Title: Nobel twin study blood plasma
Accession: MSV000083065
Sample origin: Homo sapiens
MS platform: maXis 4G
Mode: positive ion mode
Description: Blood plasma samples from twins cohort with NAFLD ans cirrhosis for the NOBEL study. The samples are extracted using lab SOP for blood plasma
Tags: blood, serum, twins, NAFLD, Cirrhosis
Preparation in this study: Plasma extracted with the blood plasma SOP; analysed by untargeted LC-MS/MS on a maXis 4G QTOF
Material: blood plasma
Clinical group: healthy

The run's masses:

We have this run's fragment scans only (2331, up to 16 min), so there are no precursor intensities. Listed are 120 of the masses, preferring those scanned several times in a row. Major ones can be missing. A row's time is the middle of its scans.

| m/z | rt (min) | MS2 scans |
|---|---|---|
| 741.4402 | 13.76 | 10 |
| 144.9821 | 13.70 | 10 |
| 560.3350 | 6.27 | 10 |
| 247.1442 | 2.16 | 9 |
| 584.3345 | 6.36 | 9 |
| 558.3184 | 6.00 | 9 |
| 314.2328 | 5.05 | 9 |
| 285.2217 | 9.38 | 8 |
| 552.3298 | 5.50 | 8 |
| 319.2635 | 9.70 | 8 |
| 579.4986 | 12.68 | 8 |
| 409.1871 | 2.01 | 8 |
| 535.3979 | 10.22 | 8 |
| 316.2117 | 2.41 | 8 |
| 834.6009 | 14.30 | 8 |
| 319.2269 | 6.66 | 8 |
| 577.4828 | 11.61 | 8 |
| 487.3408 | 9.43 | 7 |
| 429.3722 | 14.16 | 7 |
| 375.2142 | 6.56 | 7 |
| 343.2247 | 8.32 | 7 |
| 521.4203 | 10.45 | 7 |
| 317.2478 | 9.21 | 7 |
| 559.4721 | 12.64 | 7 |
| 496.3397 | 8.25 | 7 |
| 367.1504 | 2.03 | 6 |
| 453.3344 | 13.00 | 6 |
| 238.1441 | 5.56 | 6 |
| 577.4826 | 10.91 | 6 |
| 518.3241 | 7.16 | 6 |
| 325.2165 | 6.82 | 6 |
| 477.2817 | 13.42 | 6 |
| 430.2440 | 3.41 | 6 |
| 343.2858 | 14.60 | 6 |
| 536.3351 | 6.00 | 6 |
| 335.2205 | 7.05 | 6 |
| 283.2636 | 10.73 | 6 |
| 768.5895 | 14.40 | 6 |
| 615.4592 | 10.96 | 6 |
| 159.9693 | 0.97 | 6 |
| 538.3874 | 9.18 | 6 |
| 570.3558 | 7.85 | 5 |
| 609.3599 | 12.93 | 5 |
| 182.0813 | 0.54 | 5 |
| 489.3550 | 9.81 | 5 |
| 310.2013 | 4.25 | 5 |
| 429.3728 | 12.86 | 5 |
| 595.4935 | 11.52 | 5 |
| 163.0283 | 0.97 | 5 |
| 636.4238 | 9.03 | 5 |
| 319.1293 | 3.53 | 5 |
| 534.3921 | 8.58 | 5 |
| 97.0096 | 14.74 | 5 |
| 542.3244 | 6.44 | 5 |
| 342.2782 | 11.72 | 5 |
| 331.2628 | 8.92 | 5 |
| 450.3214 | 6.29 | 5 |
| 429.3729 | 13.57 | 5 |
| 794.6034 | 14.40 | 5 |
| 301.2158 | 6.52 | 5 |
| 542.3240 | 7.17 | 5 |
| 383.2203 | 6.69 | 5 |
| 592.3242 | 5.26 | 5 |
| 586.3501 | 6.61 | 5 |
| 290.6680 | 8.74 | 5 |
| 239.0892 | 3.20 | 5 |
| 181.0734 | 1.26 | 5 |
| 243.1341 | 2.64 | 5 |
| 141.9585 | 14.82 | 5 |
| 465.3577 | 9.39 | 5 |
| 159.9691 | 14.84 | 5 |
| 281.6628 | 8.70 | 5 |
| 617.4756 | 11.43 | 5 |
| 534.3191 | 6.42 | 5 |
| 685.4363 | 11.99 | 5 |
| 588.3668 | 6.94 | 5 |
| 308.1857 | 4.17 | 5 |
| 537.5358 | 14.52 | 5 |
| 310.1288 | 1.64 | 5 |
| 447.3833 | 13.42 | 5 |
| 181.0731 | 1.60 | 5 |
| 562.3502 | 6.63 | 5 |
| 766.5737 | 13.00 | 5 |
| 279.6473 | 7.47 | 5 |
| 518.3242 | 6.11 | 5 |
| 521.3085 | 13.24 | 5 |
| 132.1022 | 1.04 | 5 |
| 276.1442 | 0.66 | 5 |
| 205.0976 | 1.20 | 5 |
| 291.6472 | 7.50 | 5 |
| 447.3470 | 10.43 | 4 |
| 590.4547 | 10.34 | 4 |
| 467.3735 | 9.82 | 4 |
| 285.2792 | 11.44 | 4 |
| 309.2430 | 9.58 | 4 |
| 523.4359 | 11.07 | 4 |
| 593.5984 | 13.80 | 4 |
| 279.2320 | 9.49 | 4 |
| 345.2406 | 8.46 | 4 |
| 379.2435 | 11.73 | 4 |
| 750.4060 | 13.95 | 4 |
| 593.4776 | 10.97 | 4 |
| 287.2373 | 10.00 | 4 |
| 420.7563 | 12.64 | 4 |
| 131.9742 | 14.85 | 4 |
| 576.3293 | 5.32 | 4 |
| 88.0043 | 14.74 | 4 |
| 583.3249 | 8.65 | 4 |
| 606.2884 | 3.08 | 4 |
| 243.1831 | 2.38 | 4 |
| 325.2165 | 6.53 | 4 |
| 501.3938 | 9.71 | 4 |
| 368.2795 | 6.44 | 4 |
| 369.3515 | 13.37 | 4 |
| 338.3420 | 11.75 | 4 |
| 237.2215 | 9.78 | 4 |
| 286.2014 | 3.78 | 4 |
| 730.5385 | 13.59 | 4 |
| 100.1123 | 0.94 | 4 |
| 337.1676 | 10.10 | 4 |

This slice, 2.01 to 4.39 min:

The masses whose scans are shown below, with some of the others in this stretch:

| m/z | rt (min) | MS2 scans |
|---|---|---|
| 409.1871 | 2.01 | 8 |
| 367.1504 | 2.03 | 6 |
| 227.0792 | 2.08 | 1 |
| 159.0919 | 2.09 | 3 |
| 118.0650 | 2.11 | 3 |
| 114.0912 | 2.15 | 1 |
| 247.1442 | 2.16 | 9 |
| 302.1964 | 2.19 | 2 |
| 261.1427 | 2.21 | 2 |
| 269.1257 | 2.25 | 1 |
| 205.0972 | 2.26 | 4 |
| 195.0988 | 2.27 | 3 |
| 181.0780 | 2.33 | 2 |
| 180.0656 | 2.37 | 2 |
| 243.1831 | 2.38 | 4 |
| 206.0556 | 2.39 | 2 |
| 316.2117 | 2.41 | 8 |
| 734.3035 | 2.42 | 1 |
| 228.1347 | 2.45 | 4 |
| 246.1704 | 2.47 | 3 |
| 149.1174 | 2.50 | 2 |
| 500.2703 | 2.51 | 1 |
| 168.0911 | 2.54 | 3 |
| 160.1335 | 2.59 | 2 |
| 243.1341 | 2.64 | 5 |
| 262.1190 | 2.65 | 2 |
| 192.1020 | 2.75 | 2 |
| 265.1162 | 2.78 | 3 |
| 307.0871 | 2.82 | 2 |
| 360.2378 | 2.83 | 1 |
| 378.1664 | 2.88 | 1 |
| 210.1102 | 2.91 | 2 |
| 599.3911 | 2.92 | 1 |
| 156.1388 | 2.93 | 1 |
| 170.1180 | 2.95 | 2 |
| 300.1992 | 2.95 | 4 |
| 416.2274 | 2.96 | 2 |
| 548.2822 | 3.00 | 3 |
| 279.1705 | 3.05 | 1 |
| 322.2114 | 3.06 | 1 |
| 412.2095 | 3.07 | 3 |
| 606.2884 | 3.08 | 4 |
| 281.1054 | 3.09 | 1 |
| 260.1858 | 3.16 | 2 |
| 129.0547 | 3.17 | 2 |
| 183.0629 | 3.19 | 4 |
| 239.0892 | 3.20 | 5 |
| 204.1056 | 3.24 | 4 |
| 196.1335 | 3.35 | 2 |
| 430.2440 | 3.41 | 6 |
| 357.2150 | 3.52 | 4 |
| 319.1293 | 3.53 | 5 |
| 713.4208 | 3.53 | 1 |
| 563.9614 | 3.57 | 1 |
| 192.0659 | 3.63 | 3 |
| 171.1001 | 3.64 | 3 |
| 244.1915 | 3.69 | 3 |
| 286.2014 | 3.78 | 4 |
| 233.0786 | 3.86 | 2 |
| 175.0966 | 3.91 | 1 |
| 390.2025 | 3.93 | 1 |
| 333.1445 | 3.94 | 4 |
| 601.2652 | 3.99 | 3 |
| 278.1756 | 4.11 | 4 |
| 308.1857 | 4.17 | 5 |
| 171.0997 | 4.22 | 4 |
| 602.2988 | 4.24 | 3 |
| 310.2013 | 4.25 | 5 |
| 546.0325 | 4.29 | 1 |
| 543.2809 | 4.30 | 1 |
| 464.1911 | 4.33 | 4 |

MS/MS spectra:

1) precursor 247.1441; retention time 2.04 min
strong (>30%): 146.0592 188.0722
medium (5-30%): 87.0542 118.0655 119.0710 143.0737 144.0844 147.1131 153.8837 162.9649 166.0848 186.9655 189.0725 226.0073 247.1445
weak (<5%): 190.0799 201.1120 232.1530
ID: The ion is C14H19N2O2+.

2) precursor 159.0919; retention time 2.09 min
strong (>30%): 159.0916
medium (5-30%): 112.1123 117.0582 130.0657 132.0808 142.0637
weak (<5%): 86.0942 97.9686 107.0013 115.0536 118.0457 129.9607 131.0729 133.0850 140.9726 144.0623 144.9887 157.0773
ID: The ion is C10H11N2+. A better scan would help confirm this.

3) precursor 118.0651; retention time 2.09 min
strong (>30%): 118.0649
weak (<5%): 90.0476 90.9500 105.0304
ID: Best ion formula, uncertain: C8H8N+. Possibly formed in the source.

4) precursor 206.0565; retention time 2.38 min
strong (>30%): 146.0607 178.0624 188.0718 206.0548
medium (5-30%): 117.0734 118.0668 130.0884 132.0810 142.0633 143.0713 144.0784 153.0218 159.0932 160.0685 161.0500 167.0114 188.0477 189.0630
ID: Precursor loses CO to 178.0624. Formula: undetermined. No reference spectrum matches.

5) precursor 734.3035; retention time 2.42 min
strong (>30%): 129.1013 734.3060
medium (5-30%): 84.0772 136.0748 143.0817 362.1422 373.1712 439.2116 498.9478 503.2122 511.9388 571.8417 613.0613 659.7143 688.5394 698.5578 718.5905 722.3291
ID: Fragments with one fitting formula: 143.0817 C6H11N2O2+. Ranked ion formulas (unconfirmed): C38H48N5O6S2+ 0.15. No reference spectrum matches.

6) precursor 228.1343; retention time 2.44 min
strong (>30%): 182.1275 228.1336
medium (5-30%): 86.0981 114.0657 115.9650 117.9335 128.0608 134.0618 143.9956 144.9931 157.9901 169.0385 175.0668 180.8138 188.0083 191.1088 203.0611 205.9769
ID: Best ion formula, uncertain: C10H18N3O3+. This spectrum alone may not be enough to confirm it.

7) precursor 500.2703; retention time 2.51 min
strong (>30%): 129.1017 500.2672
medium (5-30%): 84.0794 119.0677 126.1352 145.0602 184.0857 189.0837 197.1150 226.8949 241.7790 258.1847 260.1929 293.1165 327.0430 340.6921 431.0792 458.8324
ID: Fragments with one fitting formula: 145.0602 C5H9N2O3+, 129.1017 C6H13N2O+. Formula: undetermined. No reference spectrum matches.

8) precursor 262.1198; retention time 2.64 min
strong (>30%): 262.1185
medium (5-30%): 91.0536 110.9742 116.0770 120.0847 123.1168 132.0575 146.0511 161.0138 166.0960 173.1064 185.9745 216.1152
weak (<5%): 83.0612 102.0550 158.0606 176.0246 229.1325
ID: Precursor loses CH2O2 to 216.1152. Fragments with one fitting formula: 123.1168 C9H15+, 102.0550 C4H8NO2+. Formula: undetermined. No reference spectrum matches.

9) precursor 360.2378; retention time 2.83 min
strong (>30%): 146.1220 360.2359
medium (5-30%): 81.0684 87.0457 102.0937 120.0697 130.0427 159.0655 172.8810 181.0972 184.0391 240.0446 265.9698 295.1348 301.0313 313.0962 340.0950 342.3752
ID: Fragments with one fitting formula: 159.0655 C7H11O4+. Formula: undetermined. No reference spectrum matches.

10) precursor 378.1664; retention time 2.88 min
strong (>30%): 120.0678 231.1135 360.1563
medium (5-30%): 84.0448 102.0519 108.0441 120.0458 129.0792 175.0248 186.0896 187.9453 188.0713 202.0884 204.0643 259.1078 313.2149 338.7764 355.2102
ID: Likely formula C18H23N3O6 ([M+H]+, ion C18H24N3O6+). Confidence 0.80.
Ranked candidates for C18H23N3O6 [M+H]+: CC(C)CC(C(=O)NC(C(=O)O)C(C)O)n1c(=O)[nH]c2ccccc2c1=O 0.22; other 0.78
Annotated peaks: 360.1563: C18H22N3O5+ (loss of H2O); 259.1078: C14H15N2O3+; 231.1135: C13H15N2O2+; 188.0713: C11H10NO2+; 120.0678: C7H8N2+•; 108.0441: C6H6NO+; 84.0448: C4H6NO+

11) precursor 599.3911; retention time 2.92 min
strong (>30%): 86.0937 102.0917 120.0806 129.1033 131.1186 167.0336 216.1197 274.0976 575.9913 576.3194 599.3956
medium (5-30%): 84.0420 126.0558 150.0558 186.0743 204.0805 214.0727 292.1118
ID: Fragments with one fitting formula: 120.0806 C8H10N+, 102.0917 C5H12NO+. Commonly read as 120.0806 (phenylalanine immonium), though other structures fit. Formula: undetermined. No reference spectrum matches.

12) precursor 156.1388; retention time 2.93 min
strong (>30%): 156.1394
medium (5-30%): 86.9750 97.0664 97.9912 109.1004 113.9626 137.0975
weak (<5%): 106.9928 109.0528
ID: Best ion formula, uncertain: C9H18NO+. A better scan would help confirm this.

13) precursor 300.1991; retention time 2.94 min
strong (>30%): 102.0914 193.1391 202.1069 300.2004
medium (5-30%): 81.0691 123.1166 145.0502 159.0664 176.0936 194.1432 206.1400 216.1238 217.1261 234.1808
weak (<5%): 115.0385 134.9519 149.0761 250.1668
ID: Fragments with one fitting formula: 123.1166 C9H15+, 102.0914 C5H12NO+. Formula: undetermined. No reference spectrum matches.

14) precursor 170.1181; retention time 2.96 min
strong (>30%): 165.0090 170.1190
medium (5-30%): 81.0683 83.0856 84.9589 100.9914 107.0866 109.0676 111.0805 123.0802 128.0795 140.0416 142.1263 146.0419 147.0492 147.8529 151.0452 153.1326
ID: Fragments with one fitting formula: 123.0802 C8H11O+, 111.0805 C7H11O+, 83.0856 C6H11+. Formula: undetermined. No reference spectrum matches.

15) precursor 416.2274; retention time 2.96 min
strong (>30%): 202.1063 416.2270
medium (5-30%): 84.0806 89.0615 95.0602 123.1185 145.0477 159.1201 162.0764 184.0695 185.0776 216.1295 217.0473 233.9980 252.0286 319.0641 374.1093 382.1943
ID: Fragments with one fitting formula: 162.0764 C6H12NO4+, 95.0602 C5H7N2+, 84.0806 C5H10N+. Commonly read as 84.0806 (lysine or pipecolate immonium), though other structures fit. Formula: undetermined. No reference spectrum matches.

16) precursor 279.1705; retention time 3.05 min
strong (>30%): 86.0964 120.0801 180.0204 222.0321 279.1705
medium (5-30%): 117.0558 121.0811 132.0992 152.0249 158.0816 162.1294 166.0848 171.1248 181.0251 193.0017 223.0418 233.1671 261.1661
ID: Likely formula C15H22N2O3 ([M+H]+, ion C15H23N2O3+).

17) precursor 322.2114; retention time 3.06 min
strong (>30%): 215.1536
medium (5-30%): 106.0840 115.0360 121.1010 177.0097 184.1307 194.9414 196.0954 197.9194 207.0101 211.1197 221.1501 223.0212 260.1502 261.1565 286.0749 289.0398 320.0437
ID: Fragments with one fitting formula: 121.1010 C9H13+. Formula: undetermined. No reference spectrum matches.

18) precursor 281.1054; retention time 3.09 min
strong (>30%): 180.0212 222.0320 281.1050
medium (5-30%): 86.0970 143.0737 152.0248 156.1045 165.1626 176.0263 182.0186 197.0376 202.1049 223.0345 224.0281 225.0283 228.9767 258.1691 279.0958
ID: Best ion formula, uncertain: C14H18ClN2O2+. Confidence 0.80.
Annotated peaks: 281.1050: C14H18ClN2O2+ (precursor); 222.0320: C11H9ClNO2+ (loss of C3H9N); 180.0212: C9H7ClNO+; 176.0263: C10H7ClN+; 143.0737: C10H9N+•; 86.0970: C5H12N+

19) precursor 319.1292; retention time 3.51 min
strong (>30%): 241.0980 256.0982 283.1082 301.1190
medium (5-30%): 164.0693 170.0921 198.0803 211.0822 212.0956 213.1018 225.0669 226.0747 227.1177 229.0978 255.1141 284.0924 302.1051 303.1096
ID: Likely formula C16H18N2O5 ([M+H]+, ion C16H19N2O5+). Confidence 0.94.
Ranked candidates for C16H18N2O5 [M+H]+: C=CC1=C(C)C(=O)NC1(O)C=C1NC(=O)C(CCC(=O)O)=C1C 0.19; C=CC1=C(C)C(=O)NC1=CC1(O)NC(=O)C(CCC(=O)O)=C1C 0.08; C=CC1=C(C)C(O)(C=C2NC(=O)C(CCC(=O)O)=C2C)NC1=O 0.06; other 0.67
Annotated peaks: 301.1190: C16H17N2O4+ (loss of H2O); 284.0924: C16H14NO4+ (loss of H2O + NH3); 283.1082: C16H15N2O3+ (loss of 2 H2O); 241.0980: C14H13N2O2+ (loss of C2H6O3); 229.0978: C13H13N2O2+ (loss of C3H6O3); 227.1177: C14H15N2O+ (loss of C2H4O4); 213.1018: C13H13N2O+

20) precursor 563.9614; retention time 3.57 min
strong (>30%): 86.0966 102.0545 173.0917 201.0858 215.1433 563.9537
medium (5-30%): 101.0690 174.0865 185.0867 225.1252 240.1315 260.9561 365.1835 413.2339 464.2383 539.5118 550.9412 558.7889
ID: Fragments with one fitting formula: 173.0917 C7H13N2O3+, 102.0545 C4H8NO2+, 86.0966 C5H12N+. Commonly read as 86.0966 (leucine or isoleucine immonium), though other structures fit. Formula: undetermined. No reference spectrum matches.

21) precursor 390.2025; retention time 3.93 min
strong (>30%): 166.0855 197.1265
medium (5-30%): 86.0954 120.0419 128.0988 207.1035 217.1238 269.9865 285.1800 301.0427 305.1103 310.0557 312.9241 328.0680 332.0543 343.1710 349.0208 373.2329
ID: Likely formula C20H27N3O5 ([M+H]+, ion C20H28N3O5+). Much of the strong signal is not assigned to this ion.

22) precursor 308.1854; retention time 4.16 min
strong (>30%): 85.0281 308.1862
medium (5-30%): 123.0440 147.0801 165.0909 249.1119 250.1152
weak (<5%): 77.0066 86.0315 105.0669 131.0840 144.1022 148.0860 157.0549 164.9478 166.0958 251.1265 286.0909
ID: The ion is C17H26NO4+. Confidence 1.00.
Annotated peaks: 308.1862: C17H26NO4+ (precursor); 249.1119: C14H17O4+ (loss of C3H9N); 165.0909: C10H13O2+; 147.0801: C10H11O+; 144.1022: C7H14NO2+; 123.0440: C7H7O2+; 85.0281: C4H5O2+

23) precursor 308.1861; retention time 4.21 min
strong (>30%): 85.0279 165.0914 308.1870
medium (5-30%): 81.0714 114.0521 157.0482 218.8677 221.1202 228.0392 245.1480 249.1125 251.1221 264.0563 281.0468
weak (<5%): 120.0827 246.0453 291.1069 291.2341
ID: Best ion formula, uncertain: C17H26NO4+. Confidence 0.87.
Annotated peaks: 308.1870: C17H26NO4+ (precursor); 249.1125: C14H17O4+ (loss of C3H9N); 165.0914: C10H13O2+; 85.0279: C4H5O2+

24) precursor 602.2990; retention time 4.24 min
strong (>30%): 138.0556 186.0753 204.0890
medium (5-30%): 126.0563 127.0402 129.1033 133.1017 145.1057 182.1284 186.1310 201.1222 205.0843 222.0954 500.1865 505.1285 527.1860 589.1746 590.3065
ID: Fragments with one fitting formula: 133.1017 C10H13+. Formula: undetermined. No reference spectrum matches.

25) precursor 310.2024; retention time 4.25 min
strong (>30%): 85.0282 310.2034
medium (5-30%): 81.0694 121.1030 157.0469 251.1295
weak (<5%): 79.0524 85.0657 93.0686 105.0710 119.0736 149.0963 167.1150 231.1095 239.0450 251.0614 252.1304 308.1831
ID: Precursor loses C3H9N to 251.1295. Fragments with one fitting formula: 149.0963 C10H13O+, 85.0282 C4H5O2+, 81.0694 C6H9+. Ranked ion formulas (unconfirmed): C17H28NO4+ 0.18. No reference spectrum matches.

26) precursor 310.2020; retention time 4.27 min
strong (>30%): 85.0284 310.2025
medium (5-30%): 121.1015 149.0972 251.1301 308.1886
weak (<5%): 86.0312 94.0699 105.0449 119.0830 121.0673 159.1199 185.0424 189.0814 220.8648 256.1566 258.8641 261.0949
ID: The ion is C17H28NO4+. A better scan would help confirm this. Confidence 0.94.
Annotated peaks: 310.2025: C17H28NO4+ (precursor); 121.1015: C9H13+; 85.0284: C4H5O2+

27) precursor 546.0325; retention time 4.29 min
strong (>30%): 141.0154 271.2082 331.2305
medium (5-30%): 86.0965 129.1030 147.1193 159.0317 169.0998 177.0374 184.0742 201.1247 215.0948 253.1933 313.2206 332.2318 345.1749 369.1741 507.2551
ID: Fragments with one fitting formula: 86.0965 C5H12N+. Formula: undetermined. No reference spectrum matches.

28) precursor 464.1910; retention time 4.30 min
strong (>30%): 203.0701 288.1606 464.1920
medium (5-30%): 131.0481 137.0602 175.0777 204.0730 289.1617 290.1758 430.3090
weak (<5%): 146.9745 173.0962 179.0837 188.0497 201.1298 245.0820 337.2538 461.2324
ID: The ion is C23H30NO9+.

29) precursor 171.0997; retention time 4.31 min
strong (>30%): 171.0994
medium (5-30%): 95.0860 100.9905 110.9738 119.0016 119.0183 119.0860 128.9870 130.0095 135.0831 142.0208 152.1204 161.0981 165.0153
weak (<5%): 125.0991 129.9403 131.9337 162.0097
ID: Formula: undetermined. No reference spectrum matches.

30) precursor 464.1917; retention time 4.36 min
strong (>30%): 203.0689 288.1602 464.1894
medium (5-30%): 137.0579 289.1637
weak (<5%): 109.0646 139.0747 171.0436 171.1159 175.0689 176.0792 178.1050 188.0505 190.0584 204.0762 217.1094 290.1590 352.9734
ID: Best ion formula, uncertain: C23H30NO9+. A better scan would help confirm this. Confidence 0.76.
Ranked candidates for C23H29NO9 [M+H]+: CN1CCC23c4c5ccc(O)c4OC2C(OC2OC(C(=O)O)C(O)C(O)C2O)CCC3C1C5 0.10; other 0.90
Annotated peaks: 464.1894: C23H30NO9+ (precursor); 288.1602: C17H22NO3+

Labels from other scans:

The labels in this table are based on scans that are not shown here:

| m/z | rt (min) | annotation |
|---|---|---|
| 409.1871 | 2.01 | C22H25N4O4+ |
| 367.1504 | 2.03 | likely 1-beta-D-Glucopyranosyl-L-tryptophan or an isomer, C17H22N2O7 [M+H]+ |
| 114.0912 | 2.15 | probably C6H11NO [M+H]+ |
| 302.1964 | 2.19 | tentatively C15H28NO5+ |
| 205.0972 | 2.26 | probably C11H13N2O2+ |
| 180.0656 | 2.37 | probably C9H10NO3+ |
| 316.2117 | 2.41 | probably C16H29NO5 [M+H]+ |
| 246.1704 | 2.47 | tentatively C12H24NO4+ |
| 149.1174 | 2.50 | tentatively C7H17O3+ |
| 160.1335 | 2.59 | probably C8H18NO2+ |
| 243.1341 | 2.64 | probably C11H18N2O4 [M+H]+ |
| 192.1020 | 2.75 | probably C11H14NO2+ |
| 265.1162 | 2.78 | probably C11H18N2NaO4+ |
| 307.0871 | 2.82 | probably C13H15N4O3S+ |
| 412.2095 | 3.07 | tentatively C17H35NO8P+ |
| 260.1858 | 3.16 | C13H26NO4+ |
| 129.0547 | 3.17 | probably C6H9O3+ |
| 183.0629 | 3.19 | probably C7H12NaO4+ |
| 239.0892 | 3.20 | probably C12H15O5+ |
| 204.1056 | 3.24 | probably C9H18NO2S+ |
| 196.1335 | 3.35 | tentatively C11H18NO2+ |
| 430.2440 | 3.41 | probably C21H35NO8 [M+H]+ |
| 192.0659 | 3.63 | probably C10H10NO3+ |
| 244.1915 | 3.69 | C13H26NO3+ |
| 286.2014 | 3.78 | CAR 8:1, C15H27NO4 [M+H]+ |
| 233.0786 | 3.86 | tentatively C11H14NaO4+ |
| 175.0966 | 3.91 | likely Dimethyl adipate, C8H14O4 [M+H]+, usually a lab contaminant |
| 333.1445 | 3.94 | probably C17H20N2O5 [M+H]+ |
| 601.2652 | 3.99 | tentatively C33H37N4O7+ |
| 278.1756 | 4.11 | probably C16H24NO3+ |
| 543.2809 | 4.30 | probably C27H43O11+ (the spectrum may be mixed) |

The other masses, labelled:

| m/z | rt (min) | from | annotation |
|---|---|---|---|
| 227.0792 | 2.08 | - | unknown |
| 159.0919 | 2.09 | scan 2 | probably C10H11N2+ |
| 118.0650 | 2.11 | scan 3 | tentatively C8H8N+ |
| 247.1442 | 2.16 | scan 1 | probably C14H19N2O2+ |
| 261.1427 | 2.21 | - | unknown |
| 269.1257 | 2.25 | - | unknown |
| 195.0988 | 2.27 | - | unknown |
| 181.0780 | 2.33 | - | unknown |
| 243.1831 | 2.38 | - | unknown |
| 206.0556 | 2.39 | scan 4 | unknown |
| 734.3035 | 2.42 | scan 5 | unknown |
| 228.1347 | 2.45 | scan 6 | tentatively C10H18N3O3+ |
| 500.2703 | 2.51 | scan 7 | unknown |
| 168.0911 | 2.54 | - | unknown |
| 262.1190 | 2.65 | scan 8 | unknown |
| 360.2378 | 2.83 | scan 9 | unknown |
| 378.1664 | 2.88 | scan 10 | probably C18H23N3O6 [M+H]+ |
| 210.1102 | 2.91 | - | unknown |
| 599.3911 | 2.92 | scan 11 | unknown |
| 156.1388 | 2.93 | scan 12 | tentatively C9H18NO+ |
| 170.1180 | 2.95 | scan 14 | unknown |
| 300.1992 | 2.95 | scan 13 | unknown |
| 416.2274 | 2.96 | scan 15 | unknown |
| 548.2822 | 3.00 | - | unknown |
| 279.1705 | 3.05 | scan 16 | probably C15H22N2O3 [M+H]+ |
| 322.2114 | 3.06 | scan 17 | unknown |
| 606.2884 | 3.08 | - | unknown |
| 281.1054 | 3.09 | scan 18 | tentatively C14H18ClN2O2+ |
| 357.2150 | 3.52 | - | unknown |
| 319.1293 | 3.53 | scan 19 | probably C16H18N2O5 [M+H]+ |
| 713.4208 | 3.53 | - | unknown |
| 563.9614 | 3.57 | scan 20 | unknown |
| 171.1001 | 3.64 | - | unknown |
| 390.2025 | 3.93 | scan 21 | probably C20H27N3O5 [M+H]+ (the spectrum may be mixed) |
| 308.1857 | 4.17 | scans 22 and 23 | C17H26NO4+ |
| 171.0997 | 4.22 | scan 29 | unknown |
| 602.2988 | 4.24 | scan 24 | unknown |
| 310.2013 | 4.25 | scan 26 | probably C17H28NO4+ |
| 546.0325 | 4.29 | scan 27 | unknown |
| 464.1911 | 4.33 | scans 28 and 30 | probably C23H30NO9+ |